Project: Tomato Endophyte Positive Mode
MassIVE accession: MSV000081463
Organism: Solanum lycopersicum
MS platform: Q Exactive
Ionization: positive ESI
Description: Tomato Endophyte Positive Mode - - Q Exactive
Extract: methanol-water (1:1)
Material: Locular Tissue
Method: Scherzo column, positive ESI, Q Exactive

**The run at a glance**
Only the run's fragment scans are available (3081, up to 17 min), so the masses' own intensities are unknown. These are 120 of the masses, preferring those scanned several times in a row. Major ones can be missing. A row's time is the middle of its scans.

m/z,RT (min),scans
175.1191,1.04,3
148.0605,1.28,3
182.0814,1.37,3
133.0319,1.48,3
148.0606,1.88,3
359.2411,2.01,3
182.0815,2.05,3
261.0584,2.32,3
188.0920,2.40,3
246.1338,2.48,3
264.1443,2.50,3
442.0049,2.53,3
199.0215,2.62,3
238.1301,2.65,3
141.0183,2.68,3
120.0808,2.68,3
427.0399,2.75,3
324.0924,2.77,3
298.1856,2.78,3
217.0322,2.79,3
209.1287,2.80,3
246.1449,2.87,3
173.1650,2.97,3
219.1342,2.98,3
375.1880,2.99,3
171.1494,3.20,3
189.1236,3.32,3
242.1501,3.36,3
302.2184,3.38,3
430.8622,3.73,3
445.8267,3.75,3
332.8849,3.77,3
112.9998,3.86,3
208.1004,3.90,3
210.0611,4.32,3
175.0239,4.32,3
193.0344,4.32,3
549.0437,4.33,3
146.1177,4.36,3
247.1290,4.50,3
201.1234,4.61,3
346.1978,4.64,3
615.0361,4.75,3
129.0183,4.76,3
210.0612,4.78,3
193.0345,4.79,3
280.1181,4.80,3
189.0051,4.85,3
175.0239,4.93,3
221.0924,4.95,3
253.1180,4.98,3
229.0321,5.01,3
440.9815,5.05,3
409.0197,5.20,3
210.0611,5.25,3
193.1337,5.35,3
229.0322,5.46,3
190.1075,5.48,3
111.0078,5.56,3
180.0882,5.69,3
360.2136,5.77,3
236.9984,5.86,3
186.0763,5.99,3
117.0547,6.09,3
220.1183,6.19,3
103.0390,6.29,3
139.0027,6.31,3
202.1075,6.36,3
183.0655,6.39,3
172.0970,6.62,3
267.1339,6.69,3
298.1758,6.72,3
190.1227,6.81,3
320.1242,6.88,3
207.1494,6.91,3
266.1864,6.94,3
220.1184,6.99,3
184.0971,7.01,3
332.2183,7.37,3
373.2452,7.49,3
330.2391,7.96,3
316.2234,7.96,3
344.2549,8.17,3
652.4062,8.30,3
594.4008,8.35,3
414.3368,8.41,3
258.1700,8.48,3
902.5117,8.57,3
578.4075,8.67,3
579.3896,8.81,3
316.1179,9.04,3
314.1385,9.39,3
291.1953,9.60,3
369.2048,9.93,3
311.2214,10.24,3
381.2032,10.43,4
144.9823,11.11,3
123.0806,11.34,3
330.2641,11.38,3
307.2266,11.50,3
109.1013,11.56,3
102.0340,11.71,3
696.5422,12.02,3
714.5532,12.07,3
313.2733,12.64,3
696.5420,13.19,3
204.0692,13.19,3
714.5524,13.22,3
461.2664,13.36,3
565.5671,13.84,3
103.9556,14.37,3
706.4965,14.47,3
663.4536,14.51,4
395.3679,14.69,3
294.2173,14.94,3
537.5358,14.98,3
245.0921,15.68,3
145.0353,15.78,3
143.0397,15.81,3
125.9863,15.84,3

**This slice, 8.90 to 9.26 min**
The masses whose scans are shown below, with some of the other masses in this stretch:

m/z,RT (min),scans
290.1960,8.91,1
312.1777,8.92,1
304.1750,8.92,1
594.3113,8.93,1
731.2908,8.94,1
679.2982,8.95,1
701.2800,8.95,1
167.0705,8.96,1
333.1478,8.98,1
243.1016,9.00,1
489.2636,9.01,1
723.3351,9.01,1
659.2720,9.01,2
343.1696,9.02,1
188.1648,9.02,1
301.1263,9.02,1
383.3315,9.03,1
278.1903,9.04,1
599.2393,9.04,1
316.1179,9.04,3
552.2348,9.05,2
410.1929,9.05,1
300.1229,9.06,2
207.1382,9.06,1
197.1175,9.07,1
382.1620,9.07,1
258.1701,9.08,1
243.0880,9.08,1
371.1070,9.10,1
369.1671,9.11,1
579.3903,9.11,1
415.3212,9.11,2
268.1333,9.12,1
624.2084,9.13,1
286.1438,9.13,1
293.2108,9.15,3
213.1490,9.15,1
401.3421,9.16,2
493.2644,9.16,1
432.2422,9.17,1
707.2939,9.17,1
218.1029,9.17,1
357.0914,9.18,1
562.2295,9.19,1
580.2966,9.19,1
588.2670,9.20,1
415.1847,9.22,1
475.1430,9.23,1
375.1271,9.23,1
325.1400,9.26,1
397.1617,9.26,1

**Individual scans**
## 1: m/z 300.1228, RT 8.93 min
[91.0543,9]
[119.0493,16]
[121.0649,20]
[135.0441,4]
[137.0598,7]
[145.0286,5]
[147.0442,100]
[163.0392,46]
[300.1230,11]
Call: Peaks explained: 163.0392 C9H7O3+, 147.0442 C9H7O2+. Composition C17H18NO4+; not identified further. Likely class: Cinnamic acids and derivatives.

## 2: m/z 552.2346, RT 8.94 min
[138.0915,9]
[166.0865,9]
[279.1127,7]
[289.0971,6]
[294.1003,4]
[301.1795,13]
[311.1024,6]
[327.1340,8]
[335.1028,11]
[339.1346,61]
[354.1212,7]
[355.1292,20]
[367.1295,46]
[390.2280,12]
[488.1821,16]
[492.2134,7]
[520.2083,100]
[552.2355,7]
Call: Assigned ions: 520.2083 C28H30N3O7+, 488.1821 C27H26N3O6+, 367.1295 C20H19N2O5+, 355.1292 C19H19N2O5+, 339.1346 C19H19N2O4+, 301.1795 C19H25O3+. C29H34N3O8+; most likely C29H33N3O8 as [M+H]+. No structure assigned.

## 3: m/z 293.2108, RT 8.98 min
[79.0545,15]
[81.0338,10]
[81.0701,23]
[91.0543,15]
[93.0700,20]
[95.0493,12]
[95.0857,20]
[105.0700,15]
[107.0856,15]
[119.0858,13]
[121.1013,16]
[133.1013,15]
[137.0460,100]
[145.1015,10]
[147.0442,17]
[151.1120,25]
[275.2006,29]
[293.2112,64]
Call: Peaks explained: 275.2006 C18H27O2+, 151.1120 C10H15O+, 93.0700 C7H9+, 81.0701 C6H9+. Composition C18H29O3+; not identified further.

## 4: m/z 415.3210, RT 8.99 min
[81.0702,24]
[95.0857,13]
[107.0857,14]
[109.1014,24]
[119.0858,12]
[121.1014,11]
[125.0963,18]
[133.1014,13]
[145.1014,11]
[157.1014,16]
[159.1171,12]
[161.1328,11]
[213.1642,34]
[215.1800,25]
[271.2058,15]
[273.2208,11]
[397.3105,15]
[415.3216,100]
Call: Assigned ions: 215.1800 C16H23+, 213.1642 C16H21+, 109.1014 C8H13+. Composition C27H43O3+; not identified further.
Ranked candidates for C27H42O3 [M+H]+:
  CC1COC23OC4CC5C6CCC7CC(O)CCC7(C)C6CCC5(C)C4C2(C)C3C1, p=0.11
  C=C1C2C(CC3C4CCC5CC(O)CCC5(C)C4CCC32C)OC12CCC(C)CO2, p=0.08
  Pseudodiosgenin, CC1=C(CCC(C)CO)OC2CC3C4CC=C5CC(O)CCC5(C)C4CCC3(C)C12, p=0.04
  other, p=0.77

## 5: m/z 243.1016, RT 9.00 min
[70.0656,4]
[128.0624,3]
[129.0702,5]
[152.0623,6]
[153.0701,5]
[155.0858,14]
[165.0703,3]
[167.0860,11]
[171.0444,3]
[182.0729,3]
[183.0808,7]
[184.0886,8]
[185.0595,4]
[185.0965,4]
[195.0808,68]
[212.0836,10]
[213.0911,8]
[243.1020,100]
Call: Fragments: 195.0808 C14H11O+, 155.0858 C12H11+. Composition C15H15O3+; not identified further.

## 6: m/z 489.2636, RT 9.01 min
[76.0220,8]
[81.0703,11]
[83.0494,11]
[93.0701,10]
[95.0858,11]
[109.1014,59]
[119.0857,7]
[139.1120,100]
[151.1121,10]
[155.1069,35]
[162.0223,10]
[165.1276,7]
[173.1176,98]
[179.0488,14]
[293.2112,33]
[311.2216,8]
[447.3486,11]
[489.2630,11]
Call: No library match. Tentative formulas, best first: C31H37O5+, score 0.59; C23H41N2O7S+, score 0.17. Under C31H37O5+: assigned ions: 173.1176 C9H17O3+, 139.1120 C9H15O+.

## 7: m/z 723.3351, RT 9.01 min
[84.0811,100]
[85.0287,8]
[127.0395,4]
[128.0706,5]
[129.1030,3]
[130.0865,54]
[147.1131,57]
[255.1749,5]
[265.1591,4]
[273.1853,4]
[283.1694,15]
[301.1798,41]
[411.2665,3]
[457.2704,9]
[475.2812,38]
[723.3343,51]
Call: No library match. Tentative formulas, best first: C35H51N2O14+, score 0.15. By mass alone: 147.1131 C6H15N2O2+, 130.0865 C6H12NO2+, 85.0287 C4H5O2+, 84.0811 C5H10N+. Possible markers: 84.0811 (lysine or pipecolate immonium).

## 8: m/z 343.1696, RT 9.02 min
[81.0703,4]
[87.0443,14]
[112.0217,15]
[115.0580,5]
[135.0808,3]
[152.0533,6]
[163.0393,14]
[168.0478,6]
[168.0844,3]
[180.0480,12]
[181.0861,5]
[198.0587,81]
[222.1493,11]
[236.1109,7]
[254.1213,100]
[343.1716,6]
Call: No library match. Tentative formulas, best first: C16H27N2O4S+, score 0.18. By mass alone: 87.0443 C4H7O2+.

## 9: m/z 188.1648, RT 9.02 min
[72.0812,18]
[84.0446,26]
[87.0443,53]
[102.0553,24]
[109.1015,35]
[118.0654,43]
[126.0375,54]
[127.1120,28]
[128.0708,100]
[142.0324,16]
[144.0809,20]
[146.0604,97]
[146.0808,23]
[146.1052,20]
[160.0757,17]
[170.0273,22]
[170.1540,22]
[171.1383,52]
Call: Peaks explained: 171.1383 C10H19O2+, 127.1120 C8H15O+, 109.1015 C8H13+, 87.0443 C4H7O2+. Ion formula probably C10H22NO2+.

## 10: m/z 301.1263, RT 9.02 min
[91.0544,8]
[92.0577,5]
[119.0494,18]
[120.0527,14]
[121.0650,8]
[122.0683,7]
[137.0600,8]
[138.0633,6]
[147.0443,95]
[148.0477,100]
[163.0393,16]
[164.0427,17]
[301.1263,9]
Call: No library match. No confident formula. By mass alone: 121.0650 C8H9O+, 91.0544 C7H7+.

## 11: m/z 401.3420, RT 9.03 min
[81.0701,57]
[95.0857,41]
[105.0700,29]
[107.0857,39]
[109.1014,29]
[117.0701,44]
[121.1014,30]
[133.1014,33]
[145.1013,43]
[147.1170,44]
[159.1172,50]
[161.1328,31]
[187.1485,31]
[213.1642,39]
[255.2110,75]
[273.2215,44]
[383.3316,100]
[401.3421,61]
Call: Composition C27H45O2+; not identified further. Likely class: Steroids and steroid derivatives.

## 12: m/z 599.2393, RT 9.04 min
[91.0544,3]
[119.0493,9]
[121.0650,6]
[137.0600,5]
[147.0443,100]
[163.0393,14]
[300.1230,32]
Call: Tentatively n-trans-caffeoyltyramine, O=C(C=Cc1ccc(O)c(O)c1)NCCc1ccc(O)cc1 (C17H17NO4, [2M+H]+). Another ion of the same compound would help confirm this.

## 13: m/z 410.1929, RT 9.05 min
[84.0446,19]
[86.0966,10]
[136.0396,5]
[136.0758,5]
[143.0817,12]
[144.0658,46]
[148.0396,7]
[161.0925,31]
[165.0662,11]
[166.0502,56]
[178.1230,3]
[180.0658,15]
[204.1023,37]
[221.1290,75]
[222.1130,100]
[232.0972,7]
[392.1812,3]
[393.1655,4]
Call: Fragment formulas: 222.1130 C12H16NO3+, 221.1290 C12H17N2O2+. C19H28N3O7+; most likely C19H27N3O7 as [M+H]+. No structure assigned.

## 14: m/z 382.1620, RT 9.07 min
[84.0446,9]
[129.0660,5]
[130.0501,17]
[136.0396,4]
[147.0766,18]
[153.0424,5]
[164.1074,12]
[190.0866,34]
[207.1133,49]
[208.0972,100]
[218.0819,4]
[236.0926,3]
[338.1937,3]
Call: Peaks explained: 208.0972 C11H14NO3+, 207.1133 C11H15N2O2+, 190.0866 C11H12NO2+, 147.0766 C5H11N2O3+. C17H24N3O7+; most likely C17H23N3O7 as [M+H]+. No structure assigned. Likely class: Carboxylic acids and derivatives.

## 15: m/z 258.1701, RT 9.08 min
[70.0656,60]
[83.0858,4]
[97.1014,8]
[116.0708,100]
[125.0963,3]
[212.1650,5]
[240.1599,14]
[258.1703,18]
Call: Assigned ions: 240.1599 C13H22NO3+, 116.0708 C5H10NO2+, 97.1014 C7H13+, 70.0656 C4H8N+. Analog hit: 3-hydroxyundecanoyl proline | CCCCCCCCC(O)CC(=O)N1CCCC1C(=O)O | [M+H]+ | delta -42.0470 | -C3H6. Ion C13H24NO4+, neutral C13H23NO4. Reads as C3H6 fewer (shorter chain).

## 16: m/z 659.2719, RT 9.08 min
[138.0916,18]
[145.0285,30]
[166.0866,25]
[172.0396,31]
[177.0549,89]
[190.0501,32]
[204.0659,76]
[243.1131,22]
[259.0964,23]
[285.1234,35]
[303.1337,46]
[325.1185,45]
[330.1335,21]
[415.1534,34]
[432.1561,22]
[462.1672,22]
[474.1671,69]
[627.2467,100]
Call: Peaks explained: 627.2467 C34H35N4O8+, 474.1671 C26H24N3O6+, 303.1337 C16H19N2O4+, 204.0659 C11H10NO3+. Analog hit: Ep-PxB-6 | C=CC1=C(C)C(=Cc2[nH]c(C3c4[nH]c(Cc5[nH]c(C=O)c(C)c5CCO)c(C)c4C(=O)C3C(=O)OC)c(CCC(=O)O)c2C)NC1=O | [M+H]+ | delta +15.9949 | +O. Formula C35H38N4O9, [M+H]+. The link is tentative.

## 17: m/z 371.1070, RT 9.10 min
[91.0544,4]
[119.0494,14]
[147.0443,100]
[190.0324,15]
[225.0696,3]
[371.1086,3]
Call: Fragments: 190.0324 C10H8NOS+, 147.0443 C9H7O2+. Ion formula probably C19H19N2O4S+.

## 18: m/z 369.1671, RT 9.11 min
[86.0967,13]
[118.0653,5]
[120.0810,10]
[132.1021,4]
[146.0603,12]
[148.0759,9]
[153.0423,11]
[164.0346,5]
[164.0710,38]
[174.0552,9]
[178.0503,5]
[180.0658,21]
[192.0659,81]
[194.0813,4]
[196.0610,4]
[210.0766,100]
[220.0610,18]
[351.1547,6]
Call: Assigned product ions: 220.0610 C11H10NO4+, 210.0766 C10H12NO4+, 192.0659 C10H10NO3+, 180.0658 C9H10NO3+, 164.0710 C9H10NO2+, 86.0967 C5H12N+. C17H25N2O7+; most likely C17H24N2O7 as [M+H]+. No structure assigned.

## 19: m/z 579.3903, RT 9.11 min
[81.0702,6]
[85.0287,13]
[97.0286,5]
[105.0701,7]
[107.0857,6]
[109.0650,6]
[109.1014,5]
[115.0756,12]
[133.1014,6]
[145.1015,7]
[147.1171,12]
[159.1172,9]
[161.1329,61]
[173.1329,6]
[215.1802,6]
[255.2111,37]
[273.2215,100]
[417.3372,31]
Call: Assigned ions: 273.2215 C19H29O+, 161.1329 C12H17+. Formula C33H54O8, ion [M+H]+. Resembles Timosaponin a1 (CC1CCC2(OC1)OC1CC3C4CCC5CC(OC6OC(CO)C(O)C(O)C6O)CCC5(C)C4CCC3(C)C1C2C) but not peak for peak; possibly an isomer. (Lipids and lipid-like molecules > Steroids and steroid derivatives)

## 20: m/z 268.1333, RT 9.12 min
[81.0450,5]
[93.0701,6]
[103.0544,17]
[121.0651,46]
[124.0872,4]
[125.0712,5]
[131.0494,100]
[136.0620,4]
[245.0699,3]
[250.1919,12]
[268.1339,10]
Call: Fragment formulas: 131.0494 C9H7O+, 121.0651 C8H9O+, 103.0544 C8H7+, 93.0701 C7H9+. Composition C17H18NO2+; not identified further. Likely class: Cinnamic acids and derivatives.

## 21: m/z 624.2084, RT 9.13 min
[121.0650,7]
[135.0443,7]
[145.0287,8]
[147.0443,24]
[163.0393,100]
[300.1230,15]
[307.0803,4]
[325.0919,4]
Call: Assigned product ions: 300.1230 C17H18NO4+, 163.0393 C9H7O3+, 147.0443 C9H7O2+, 145.0287 C9H5O2+. Composition C32H34NO12+; not identified further.

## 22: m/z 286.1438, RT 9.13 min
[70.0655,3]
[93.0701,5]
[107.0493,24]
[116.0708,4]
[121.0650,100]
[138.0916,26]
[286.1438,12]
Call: Assigned ions: 138.0916 C8H12NO+, 121.0650 C8H9O+, 107.0493 C7H7O+, 93.0701 C7H9+. [M+H]+ of C17H19NO3, probably 3-(4-hydroxyphenyl)-N-[2-(4-hydroxyphenyl)ethyl]propanamide, O=C(CCc1ccc(O)cc1)NCCc1ccc(O)cc1. Likely class: Phenols.
Ranked candidates for C17H19NO3 [M+H]+:
  3-(4-hydroxyphenyl)-N-[2-(4-hydroxyphenyl)ethyl]propanamide, O=C(CCc1ccc(O)cc1)NCCc1ccc(O)cc1, p=0.72
  other, p=0.28

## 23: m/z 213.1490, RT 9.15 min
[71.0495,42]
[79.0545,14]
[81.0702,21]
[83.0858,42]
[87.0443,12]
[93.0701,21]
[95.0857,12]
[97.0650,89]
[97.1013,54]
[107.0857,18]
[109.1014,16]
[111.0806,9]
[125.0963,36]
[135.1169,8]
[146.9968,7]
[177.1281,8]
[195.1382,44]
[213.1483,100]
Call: Composition C12H21O3+; not identified further.

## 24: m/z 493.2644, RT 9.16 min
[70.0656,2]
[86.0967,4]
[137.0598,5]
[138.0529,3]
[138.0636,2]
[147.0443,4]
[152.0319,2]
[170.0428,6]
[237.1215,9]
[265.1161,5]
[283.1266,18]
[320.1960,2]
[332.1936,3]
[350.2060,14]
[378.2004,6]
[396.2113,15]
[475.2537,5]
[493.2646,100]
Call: Fragment formulas: 396.2113 C17H31N3NaO6+, 378.2004 C17H29N3NaO5+, 350.2060 C16H29N3NaO4+, 283.1266 C11H20N2NaO5+, 237.1215 C10H18N2NaO3+, 170.0428 C5H9NNaO4+. C22H38N4NaO7+; most likely C22H38N4O7 as [M+Na]+. No structure assigned.

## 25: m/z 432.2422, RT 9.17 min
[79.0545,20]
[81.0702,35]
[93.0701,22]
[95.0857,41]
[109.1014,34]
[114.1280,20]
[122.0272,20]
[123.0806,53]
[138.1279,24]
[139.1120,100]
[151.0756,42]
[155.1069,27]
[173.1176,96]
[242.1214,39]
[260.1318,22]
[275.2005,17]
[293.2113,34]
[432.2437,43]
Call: Ion formula probably C21H38NO6S+. This scan alone may not settle the call.

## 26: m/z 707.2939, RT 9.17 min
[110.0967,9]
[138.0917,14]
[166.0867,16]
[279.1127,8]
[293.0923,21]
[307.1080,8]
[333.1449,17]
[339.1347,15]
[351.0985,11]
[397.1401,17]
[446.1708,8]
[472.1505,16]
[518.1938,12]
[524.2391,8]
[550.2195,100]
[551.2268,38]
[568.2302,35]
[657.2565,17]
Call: Peaks explained: 568.2302 C29H34N3O9+, 550.2195 C29H32N3O8+. C36H43N4O11+; most likely C36H42N4O11 as [M+H]+. No structure assigned.

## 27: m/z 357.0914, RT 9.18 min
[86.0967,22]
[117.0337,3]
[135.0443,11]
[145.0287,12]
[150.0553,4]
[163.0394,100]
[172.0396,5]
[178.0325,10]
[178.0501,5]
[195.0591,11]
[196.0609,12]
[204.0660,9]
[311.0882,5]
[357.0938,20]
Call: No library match. Tentative formulas, best first: C18H17N2O4S+, score 0.63; C12H18N2NaO9+, score 0.25. If right, neutral C18H16N2O4S, [M+H]+. Under C18H17N2O4S+: assigned ions: 196.0609 C9H10NO4+, 163.0394 C9H7O3+.

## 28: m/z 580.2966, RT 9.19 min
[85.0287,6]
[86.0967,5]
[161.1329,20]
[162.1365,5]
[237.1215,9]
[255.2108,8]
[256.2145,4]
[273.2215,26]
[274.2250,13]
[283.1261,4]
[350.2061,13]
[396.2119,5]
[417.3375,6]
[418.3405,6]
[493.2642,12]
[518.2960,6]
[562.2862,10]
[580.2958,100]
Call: C25H43N5NaO9+; most likely C25H43N5O9 as [M+Na]+. No structure assigned. This scan alone may not settle the call.

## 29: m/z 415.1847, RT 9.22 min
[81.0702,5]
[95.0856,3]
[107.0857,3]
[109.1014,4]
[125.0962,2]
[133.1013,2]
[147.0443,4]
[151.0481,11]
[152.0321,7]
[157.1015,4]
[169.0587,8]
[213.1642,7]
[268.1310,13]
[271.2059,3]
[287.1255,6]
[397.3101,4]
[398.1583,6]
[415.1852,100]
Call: Peaks explained: 398.1583 C20H25NNaO6+, 268.1310 C15H19NNaO2+, 213.1642 C16H21+, 169.0587 C5H10N2NaO3+, 152.0321 C5H7NNaO3+, 151.0481 C5H8N2NaO2+. Ion formula probably C20H28N2NaO6+.

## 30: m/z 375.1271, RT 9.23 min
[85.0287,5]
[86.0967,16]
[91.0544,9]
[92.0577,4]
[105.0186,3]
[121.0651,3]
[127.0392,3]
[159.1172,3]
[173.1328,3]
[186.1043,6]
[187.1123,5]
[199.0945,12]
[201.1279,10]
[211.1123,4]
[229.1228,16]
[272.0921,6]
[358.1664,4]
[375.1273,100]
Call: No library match. No confident formula. Mass differences fit C6H8O6 to 199.0945. By mass alone: 127.0392 C6H7O3+, 105.0186 C3H5O4+, 91.0544 C7H7+, 86.0967 C5H12N+, 85.0287 C4H5O2+. Possible markers: 91.0544 (benzyl or tropylium), 86.0967 (leucine or isoleucine immonium).

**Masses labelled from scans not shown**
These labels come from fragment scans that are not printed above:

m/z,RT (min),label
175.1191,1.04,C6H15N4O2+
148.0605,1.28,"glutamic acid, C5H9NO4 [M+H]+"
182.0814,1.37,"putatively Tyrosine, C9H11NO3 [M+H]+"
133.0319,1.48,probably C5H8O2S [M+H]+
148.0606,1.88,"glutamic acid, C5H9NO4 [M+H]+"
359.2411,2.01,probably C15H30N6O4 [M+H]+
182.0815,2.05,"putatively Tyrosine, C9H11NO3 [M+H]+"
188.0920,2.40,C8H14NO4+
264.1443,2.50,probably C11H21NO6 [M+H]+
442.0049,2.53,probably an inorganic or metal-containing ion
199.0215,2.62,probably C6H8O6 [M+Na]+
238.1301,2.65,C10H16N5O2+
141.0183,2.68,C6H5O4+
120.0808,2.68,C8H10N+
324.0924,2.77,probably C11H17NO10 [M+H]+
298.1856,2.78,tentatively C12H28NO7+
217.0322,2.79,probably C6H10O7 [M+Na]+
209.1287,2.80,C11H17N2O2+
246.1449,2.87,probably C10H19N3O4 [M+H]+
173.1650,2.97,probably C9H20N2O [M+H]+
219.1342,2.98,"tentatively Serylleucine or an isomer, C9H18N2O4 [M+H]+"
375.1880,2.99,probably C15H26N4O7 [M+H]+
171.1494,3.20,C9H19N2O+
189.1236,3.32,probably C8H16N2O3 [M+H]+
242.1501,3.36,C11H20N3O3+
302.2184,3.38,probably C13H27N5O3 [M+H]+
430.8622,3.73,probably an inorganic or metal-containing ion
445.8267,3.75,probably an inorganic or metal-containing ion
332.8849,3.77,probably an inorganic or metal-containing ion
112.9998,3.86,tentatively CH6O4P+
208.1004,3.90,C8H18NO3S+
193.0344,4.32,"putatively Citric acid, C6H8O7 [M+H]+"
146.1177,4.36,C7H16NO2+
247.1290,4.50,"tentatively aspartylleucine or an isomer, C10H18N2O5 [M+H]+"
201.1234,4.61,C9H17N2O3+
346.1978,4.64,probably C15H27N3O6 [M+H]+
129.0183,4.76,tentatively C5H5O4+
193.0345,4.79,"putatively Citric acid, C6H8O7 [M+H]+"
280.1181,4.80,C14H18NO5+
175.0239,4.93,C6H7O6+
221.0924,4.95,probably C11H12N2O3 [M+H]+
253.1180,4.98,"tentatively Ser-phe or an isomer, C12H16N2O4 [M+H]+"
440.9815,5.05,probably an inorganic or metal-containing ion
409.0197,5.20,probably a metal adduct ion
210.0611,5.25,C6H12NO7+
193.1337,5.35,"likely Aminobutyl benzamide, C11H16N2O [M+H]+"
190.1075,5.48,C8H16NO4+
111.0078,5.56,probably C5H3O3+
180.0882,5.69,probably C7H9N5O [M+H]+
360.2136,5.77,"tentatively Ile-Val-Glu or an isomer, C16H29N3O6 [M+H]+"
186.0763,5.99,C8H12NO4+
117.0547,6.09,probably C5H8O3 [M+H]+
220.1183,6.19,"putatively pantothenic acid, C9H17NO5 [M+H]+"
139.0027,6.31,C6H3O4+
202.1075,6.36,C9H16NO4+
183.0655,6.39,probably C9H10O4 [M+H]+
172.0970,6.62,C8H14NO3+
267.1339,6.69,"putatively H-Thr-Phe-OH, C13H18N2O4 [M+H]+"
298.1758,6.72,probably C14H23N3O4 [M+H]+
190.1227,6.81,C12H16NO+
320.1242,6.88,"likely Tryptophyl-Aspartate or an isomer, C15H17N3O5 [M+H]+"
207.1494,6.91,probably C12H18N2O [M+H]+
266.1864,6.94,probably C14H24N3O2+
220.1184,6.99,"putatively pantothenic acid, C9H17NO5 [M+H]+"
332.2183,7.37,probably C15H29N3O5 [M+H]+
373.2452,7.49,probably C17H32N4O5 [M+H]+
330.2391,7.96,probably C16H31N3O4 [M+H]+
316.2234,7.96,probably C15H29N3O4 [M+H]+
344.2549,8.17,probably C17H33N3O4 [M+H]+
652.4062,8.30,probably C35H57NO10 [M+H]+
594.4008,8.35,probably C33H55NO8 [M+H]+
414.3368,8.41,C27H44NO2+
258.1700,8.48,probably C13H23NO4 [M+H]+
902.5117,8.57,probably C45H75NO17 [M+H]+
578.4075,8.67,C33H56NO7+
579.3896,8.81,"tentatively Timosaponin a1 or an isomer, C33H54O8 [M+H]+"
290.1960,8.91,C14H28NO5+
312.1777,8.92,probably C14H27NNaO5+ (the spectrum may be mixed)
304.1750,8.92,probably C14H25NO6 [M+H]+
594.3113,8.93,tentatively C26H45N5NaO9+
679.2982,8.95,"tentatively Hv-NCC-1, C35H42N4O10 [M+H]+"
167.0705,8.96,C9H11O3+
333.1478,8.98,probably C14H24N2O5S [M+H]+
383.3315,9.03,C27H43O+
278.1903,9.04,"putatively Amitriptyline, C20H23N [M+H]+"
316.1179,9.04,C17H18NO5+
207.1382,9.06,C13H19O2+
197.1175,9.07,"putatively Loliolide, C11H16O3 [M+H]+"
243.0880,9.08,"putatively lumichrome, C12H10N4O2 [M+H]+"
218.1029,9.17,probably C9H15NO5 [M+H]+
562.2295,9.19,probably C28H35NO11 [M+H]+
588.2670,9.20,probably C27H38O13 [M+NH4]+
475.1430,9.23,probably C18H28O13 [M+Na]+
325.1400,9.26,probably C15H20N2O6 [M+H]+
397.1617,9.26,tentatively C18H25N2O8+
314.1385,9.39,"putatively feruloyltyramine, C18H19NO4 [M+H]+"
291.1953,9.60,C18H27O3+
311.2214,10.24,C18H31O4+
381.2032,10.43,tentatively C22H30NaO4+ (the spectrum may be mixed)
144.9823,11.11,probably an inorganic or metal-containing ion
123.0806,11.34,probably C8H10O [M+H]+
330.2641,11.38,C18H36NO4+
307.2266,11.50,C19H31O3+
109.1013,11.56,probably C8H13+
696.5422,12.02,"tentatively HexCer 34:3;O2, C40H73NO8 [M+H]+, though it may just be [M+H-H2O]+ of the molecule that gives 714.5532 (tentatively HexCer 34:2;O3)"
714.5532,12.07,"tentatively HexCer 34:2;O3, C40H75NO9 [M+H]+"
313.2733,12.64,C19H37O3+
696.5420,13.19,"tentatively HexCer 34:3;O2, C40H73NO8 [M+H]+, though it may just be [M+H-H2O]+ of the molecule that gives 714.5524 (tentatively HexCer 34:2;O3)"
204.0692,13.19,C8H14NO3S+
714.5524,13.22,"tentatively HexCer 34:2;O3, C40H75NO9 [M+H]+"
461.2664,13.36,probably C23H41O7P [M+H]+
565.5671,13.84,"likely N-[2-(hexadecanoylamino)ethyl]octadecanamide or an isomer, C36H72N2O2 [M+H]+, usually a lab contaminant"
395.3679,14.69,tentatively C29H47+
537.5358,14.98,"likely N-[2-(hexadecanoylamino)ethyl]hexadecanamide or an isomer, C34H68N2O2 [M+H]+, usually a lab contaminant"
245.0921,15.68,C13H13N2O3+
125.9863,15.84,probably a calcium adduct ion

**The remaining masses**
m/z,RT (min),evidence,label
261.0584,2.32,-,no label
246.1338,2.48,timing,probably [M+H-H2O]+ of the molecule that gives 264.1443 (C11H21NO6)
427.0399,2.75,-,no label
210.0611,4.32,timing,probably [M+NH4]+ of the molecule that gives 193.0344 (putatively Citric acid)
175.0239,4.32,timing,probably [M+H-H2O]+ of the molecule that gives 193.0344 (putatively Citric acid)
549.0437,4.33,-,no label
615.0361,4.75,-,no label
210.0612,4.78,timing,probably [M+NH4]+ of the molecule that gives 193.0345 (putatively Citric acid)
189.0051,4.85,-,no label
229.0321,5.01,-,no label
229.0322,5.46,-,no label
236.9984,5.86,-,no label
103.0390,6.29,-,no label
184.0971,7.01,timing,probably [M+H-2H2O]+ of the molecule that gives 220.1184 (putatively pantothenic acid)
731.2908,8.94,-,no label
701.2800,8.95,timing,probably [M+Na]+ of the molecule that gives 679.2982 (tentatively Hv-NCC-1)
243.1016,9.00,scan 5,C15H15O3+
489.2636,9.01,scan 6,no label
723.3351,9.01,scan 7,no label
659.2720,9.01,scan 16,probably C35H38N4O9 [M+H]+
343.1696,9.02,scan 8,no label
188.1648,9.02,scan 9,tentatively C10H22NO2+
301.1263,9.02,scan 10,no label
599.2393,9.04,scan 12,"tentatively n-trans-caffeoyltyramine, C17H17NO4 [2M+H]+"
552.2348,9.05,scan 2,probably C29H33N3O8 [M+H]+
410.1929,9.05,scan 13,probably C19H27N3O7 [M+H]+
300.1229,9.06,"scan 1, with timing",probably [M+H]+ of the molecule that gives 599.2393 (tentatively n-trans-caffeoyltyramine)
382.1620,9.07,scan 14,probably C17H23N3O7 [M+H]+
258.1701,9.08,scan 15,probably C13H23NO4 [M+H]+
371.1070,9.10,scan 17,tentatively C19H19N2O4S+
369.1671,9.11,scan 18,probably C17H24N2O7 [M+H]+
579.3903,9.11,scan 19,"tentatively Timosaponin a1 or an isomer, C33H54O8 [M+H]+"
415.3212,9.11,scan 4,C27H43O3+
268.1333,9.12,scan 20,C17H18NO2+
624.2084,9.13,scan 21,C32H34NO12+
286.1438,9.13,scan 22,"likely 3-(4-hydroxyphenyl)-N-[2-(4-hydroxyphenyl)ethyl]propanamide, C17H19NO3 [M+H]+"
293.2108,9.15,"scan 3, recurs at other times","C18H29O3+ (perhaps background, or a peak's tail)"
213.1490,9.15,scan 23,C12H21O3+
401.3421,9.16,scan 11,C27H45O2+
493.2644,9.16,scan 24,probably C22H38N4O7 [M+Na]+
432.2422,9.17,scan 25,tentatively C21H38NO6S+
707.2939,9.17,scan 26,probably C36H42N4O11 [M+H]+
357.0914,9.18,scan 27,no label
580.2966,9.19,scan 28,probably C25H43N5O9 [M+Na]+
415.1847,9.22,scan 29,tentatively C20H28N2NaO6+
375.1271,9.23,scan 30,no label
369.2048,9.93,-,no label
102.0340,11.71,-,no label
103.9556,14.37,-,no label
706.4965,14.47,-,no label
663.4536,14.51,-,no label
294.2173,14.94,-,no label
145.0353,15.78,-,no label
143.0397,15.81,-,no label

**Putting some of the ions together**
- At 2.50 min, 2 masses probably come from one molecule, C11H21NO6: 264.1443 [M+H]+ and 246.1338 [M+H-H2O]+.
- At 4.32 min, 3 masses probably come from one molecule, putatively Citric acid (C6H8O7): 193.0344 [M+H]+, 210.0611 [M+NH4]+ and 175.0239 [M+H-H2O]+.
- At 4.79 min, 2 masses probably come from one molecule, putatively Citric acid (C6H8O7): 193.0345 [M+H]+ and 210.0612 [M+NH4]+.
- At 6.99 min, 2 masses probably come from one molecule, putatively pantothenic acid (C9H17NO5): 220.1184 [M+H]+ and 184.0971 [M+H-2H2O]+.
- At 8.95 min, 2 masses probably come from one molecule, tentatively Hv-NCC-1 (C35H42N4O10): 679.2982 [M+H]+ and 701.2800 [M+Na]+.
- At 9.04 min, 2 masses probably come from one molecule, tentatively n-trans-caffeoyltyramine (C17H17NO4): 599.2393 [2M+H]+ and 300.1229 [M+H]+.